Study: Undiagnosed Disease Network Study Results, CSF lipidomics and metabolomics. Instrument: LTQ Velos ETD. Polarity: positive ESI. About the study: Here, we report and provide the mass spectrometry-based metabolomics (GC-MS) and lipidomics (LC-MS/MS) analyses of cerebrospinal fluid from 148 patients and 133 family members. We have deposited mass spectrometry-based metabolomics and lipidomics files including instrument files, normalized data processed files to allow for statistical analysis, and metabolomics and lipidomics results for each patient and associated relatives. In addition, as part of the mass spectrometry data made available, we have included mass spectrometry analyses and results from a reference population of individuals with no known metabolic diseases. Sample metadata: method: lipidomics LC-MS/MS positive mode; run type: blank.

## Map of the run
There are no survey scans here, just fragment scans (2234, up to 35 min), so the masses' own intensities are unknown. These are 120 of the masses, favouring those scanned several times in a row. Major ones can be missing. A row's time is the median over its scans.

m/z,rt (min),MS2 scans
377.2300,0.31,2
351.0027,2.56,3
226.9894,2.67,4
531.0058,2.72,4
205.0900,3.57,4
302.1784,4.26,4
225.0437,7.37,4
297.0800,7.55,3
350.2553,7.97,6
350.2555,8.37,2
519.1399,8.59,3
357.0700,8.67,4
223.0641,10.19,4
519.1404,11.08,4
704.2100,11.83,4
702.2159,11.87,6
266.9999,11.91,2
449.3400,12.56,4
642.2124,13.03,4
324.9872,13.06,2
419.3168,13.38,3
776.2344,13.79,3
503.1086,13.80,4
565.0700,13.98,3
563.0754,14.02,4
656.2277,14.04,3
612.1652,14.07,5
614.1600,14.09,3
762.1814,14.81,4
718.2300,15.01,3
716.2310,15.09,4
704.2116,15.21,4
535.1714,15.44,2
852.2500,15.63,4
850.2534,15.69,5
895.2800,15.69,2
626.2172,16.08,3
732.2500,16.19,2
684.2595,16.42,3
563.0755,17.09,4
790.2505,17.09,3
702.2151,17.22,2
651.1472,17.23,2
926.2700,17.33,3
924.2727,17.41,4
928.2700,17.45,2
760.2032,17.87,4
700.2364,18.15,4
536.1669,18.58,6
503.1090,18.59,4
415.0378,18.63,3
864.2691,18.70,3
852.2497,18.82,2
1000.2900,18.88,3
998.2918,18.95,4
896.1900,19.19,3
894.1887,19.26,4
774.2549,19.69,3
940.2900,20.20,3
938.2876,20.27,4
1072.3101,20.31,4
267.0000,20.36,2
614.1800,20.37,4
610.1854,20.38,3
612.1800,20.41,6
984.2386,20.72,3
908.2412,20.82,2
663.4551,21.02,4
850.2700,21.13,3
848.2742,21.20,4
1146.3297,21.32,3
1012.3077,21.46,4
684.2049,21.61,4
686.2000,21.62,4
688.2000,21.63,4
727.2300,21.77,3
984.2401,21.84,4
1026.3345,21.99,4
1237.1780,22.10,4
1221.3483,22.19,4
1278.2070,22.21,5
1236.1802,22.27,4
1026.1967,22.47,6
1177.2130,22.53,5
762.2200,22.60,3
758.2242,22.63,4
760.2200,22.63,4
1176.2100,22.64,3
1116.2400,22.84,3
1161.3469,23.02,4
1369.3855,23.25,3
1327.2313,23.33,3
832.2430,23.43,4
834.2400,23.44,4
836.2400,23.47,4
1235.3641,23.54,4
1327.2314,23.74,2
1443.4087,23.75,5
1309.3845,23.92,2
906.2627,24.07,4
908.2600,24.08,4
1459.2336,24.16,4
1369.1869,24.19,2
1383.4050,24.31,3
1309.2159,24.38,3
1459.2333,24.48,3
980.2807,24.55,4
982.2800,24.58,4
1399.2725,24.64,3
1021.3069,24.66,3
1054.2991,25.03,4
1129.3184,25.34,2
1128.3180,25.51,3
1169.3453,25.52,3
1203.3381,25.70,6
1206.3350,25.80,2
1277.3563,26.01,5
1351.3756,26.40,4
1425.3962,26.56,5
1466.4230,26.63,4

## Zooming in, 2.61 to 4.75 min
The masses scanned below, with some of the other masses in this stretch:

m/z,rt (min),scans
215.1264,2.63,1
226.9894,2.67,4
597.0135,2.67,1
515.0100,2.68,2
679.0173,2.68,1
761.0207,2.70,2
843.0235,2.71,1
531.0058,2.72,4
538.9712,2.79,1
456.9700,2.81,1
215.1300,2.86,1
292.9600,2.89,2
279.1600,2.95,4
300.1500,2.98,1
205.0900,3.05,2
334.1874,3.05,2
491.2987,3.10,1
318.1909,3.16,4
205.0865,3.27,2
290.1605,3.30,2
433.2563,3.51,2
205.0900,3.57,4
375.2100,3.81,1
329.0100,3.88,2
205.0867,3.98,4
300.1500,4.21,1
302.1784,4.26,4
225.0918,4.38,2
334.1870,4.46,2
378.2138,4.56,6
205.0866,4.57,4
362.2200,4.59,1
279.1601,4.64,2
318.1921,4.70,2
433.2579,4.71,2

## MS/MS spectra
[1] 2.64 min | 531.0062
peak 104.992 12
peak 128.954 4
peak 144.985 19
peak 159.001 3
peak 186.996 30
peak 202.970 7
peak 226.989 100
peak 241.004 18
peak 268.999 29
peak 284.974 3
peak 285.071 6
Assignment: Likely inorganic or metal-containing ion. This scan alone may not settle the call. Estimated probability 0.72.

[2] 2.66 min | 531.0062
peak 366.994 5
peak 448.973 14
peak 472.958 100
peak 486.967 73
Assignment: Likely inorganic or metal-containing ion. This scan alone may not settle the call. Estimated probability 0.73.

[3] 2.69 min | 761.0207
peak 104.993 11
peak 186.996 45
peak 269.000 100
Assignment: Likely salt cluster ion: C18H27O18Na10+. Estimated probability 0.85.

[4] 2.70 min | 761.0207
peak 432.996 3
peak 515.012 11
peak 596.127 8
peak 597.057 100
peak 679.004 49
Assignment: Likely salt cluster ion: C18H27O18Na10+. This scan alone may not settle the call. Estimated probability 0.84.

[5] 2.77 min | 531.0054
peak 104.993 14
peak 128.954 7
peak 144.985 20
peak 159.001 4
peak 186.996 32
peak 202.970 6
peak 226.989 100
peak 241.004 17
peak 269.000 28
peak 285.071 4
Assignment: Likely inorganic or metal-containing ion. This scan alone may not settle the call. Estimated probability 0.78.

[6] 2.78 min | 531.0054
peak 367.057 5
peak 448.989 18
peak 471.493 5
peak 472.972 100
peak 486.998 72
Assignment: Likely inorganic or metal-containing ion. This scan alone may not settle the call. Estimated probability 0.78.

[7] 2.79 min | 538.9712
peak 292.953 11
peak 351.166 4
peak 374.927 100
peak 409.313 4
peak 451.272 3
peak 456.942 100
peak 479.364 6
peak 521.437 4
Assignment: Likely inorganic or metal-containing ion. This scan alone may not settle the call. Estimated probability 0.77.

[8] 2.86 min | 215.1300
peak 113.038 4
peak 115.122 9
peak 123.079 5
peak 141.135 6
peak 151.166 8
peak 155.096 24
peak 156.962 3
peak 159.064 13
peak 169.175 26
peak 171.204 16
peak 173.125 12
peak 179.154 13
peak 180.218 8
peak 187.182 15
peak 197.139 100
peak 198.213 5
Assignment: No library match. No confident formula. Neutral losses: HCl to 179.154. Fragments with one fitting formula: 115.122 C6H15N2+.

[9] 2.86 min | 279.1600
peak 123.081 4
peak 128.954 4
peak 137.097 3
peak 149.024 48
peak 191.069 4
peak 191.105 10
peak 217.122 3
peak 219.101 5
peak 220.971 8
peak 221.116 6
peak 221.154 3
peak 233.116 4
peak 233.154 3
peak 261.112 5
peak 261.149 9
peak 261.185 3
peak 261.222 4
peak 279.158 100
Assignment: Peaks explained: 261.149 C16H21O3+, 191.105 C12H15O2+, 149.024 C8H5O3+. Likely formula C16H22O4 ([M+H]+, ion C16H23O4+). Estimated probability 1.00.
Ranked candidates for C16H22O4 [M+H]+:
Dibutyl phthalate, CCCCOC(=O)c1ccccc1C(=O)OCCCC, p=29%
Diisobutyl phthalate, CC(C)COC(=O)c1ccccc1C(=O)OCC(C)C, p=5%
Octyl hydrogen phthalate, CCCCCCCCOC(=O)c1ccccc1C(=O)O, p=4%
none of these, p=62%

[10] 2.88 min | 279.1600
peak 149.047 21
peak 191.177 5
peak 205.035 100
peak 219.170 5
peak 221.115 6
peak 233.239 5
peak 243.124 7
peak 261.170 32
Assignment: The ion is C16H23O4+. This scan alone may not settle the call. Some main peaks are unassigned, so the spectrum may be mixed.

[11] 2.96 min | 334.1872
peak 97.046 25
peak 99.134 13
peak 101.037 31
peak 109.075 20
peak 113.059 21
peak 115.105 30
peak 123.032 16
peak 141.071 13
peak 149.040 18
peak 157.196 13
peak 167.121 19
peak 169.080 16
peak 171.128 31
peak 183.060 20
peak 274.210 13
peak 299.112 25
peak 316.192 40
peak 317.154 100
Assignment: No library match. No confident formula. Fragments with one fitting formula: 157.196 C11H25+, 141.071 C11H9+.

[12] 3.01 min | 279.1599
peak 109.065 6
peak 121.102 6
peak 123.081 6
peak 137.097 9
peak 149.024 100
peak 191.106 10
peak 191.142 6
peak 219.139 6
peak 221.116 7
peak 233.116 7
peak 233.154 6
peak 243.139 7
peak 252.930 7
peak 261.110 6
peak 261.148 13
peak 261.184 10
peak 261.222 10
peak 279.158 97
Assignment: Assigned product ions: 261.148 C16H21O3+, 243.139 C16H19O2+, 233.116 C14H17O3+, 191.106 C12H15O2+, 149.024 C8H5O3+, 137.097 C9H13O+. Likely formula C16H22O4 ([M+H]+, ion C16H23O4+). Estimated probability 0.85.
Ranked candidates for C16H22O4 [M+H]+:
Dibutyl phthalate, CCCCOC(=O)c1ccccc1C(=O)OCCCC, p=29%
Diisobutyl phthalate, CC(C)COC(=O)c1ccccc1C(=O)OCC(C)C, p=4%
Octyl hydrogen phthalate, CCCCCCCCOC(=O)c1ccccc1C(=O)O, p=4%
none of these, p=63%

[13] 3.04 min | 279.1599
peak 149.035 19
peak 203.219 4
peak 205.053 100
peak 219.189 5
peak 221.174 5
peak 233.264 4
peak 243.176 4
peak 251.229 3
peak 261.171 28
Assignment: The ion is C16H23O4+. This scan alone may not settle the call. Some main peaks are unassigned, so the spectrum may be mixed.

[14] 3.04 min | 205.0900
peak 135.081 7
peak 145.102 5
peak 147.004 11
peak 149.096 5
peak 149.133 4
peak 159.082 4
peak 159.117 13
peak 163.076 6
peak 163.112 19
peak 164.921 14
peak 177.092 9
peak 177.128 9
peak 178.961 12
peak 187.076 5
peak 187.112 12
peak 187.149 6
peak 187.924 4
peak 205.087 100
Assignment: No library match. No confident formula.

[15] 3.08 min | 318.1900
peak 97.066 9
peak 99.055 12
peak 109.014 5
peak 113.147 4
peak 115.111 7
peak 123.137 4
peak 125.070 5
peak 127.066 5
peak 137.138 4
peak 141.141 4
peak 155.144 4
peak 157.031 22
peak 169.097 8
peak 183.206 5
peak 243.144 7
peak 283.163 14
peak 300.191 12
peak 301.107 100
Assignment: The ion is C15H28NO6+. This scan alone may not settle the call. Some main peaks are unassigned, so the spectrum may be mixed.

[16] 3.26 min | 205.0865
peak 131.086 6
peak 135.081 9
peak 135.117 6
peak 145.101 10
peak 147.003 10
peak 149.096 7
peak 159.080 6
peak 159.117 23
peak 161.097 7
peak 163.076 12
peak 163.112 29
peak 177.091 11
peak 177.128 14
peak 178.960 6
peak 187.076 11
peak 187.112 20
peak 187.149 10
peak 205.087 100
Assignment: The ion is C12H13O3+. This scan alone may not settle the call.

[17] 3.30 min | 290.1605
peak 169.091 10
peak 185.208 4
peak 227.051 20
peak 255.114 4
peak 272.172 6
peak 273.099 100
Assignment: The ion is C13H24NO6+. This scan alone may not settle the call. Some main peaks are unassigned, so the spectrum may be mixed.

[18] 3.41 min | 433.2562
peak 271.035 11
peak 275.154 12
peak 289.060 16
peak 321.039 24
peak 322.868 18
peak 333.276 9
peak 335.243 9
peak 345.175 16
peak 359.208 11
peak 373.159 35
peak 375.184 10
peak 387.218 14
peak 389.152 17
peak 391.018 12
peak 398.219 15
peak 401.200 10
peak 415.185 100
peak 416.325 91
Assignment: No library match. No confident formula. Neutral losses: H2O + NH3 to 398.219, C2H6O to 387.218.

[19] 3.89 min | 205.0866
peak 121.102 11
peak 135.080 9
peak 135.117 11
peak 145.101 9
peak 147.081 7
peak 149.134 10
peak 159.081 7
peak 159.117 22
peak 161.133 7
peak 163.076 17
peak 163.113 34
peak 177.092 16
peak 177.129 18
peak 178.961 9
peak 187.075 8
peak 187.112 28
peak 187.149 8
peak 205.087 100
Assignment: Best ion formula, uncertain: C12H13O3+. This scan alone may not settle the call.

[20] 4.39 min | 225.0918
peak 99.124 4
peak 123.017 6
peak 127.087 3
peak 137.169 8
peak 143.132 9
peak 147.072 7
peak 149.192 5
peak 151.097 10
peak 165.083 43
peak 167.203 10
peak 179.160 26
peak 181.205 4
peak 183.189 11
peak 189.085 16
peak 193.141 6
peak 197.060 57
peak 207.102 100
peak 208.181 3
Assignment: The ion is C15H13O2+. This scan alone may not settle the call. Some main peaks are unassigned, so the spectrum may be mixed.

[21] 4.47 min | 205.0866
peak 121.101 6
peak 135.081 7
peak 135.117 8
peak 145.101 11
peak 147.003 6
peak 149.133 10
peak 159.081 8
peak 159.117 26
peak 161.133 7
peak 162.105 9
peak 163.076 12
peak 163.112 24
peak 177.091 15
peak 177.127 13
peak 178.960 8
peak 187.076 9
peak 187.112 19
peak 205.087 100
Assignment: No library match. No confident formula. Neutral losses: H2O to 187.076, CO to 177.091, C2H2O to 163.076, CH2O2 to 159.081.

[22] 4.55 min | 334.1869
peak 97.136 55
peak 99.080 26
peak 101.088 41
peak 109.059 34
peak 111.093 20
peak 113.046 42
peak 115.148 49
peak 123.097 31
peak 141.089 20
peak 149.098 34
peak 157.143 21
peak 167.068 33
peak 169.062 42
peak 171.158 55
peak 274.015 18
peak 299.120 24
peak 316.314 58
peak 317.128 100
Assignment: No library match. No confident formula. Fragments with one fitting formula: 115.148 C8H19+, 111.093 C6H11N2+.

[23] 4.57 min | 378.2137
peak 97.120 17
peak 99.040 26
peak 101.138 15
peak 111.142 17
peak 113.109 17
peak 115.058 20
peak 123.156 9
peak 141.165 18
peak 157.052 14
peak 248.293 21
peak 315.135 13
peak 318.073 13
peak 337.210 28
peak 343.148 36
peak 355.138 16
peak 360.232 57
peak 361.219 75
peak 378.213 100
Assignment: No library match. No confident formula. Fragments with one fitting formula: 141.165 C10H21+, 113.109 C6H13N2+.

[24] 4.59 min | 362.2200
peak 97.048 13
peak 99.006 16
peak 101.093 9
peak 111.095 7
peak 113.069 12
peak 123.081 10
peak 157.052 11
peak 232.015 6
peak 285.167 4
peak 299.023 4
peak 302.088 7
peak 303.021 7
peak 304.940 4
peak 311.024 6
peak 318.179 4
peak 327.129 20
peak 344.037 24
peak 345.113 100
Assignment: Best ion formula, uncertain: C17H32NO7+. This scan alone may not settle the call. Some main peaks are unassigned, so the spectrum may be mixed.

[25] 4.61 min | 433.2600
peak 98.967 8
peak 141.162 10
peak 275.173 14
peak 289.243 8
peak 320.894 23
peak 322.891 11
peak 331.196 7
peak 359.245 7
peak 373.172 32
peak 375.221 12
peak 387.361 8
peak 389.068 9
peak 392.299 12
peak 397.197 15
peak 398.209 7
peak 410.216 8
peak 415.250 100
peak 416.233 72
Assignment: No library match. No confident formula. Neutral losses: NH3 to 416.233, H2O to 415.250.

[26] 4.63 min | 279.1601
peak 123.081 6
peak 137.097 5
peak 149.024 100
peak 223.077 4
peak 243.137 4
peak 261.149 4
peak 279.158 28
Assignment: Assigned product ions: 149.024 C8H5O3+, 123.081 C8H11O+. Likely formula C16H22O4 ([M+H]+, ion C16H23O4+). Estimated probability 0.94.

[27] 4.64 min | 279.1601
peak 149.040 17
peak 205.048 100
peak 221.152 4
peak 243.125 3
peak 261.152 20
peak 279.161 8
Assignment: The ion is C16H23O4+. This scan alone may not settle the call. Some main peaks are unassigned, so the spectrum may be mixed.

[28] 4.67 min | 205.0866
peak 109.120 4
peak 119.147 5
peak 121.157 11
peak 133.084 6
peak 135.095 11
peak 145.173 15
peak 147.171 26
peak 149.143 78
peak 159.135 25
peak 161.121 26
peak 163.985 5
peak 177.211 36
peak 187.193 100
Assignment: Best ion formula, uncertain: C12H13O3+. This scan alone may not settle the call. Some main peaks are unassigned, so the spectrum may be mixed.

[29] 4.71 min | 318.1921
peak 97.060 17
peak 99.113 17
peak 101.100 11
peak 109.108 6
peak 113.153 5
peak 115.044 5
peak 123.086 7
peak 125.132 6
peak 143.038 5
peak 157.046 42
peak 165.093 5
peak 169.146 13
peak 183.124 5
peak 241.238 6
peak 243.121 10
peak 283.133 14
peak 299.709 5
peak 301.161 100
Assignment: The ion is C15H28NO6+. This scan alone may not settle the call.

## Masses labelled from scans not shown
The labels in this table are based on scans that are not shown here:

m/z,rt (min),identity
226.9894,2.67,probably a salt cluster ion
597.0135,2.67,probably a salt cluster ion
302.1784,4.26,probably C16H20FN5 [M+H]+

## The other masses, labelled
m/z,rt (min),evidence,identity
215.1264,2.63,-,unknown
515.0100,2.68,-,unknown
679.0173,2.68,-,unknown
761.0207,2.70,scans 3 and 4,probably a salt cluster ion
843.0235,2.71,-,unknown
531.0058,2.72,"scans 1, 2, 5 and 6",probably an inorganic or metal-containing ion
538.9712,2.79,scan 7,probably an inorganic or metal-containing ion
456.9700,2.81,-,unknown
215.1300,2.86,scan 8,unknown
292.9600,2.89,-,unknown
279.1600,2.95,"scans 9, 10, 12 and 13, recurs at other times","probably C16H22O4 [M+H]+ (perhaps background, or a peak's tail)"
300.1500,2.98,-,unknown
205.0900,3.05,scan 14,unknown
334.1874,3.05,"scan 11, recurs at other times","unknown (perhaps background, or a peak's tail)"
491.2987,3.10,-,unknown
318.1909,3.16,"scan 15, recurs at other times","probably C15H28NO6+ (the spectrum may be mixed) (perhaps background, or a peak's tail)"
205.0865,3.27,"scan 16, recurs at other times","probably C12H13O3+ (perhaps background, or a peak's tail)"
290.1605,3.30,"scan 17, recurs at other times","probably C13H24NO6+ (the spectrum may be mixed) (perhaps background, or a peak's tail)"
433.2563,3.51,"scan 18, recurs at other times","unknown (perhaps background, or a peak's tail)"
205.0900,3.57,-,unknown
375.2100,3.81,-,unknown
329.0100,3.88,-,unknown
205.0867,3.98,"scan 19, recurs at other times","tentatively C12H13O3+ (perhaps background, or a peak's tail)"
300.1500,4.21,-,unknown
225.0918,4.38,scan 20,probably C15H13O2+ (the spectrum may be mixed)
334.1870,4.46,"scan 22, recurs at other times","unknown (perhaps background, or a peak's tail)"
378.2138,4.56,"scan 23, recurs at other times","unknown (perhaps background, or a peak's tail)"
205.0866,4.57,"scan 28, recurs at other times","tentatively C12H13O3+ (the spectrum may be mixed) (perhaps background, or a peak's tail)"
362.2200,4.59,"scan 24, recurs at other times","tentatively C17H32NO7+ (the spectrum may be mixed) (perhaps background, or a peak's tail)"
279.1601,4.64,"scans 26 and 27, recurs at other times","probably C16H22O4 [M+H]+ (perhaps background, or a peak's tail)"
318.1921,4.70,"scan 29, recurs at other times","probably C15H28NO6+ (perhaps background, or a peak's tail)"
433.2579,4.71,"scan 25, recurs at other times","unknown (perhaps background, or a peak's tail)"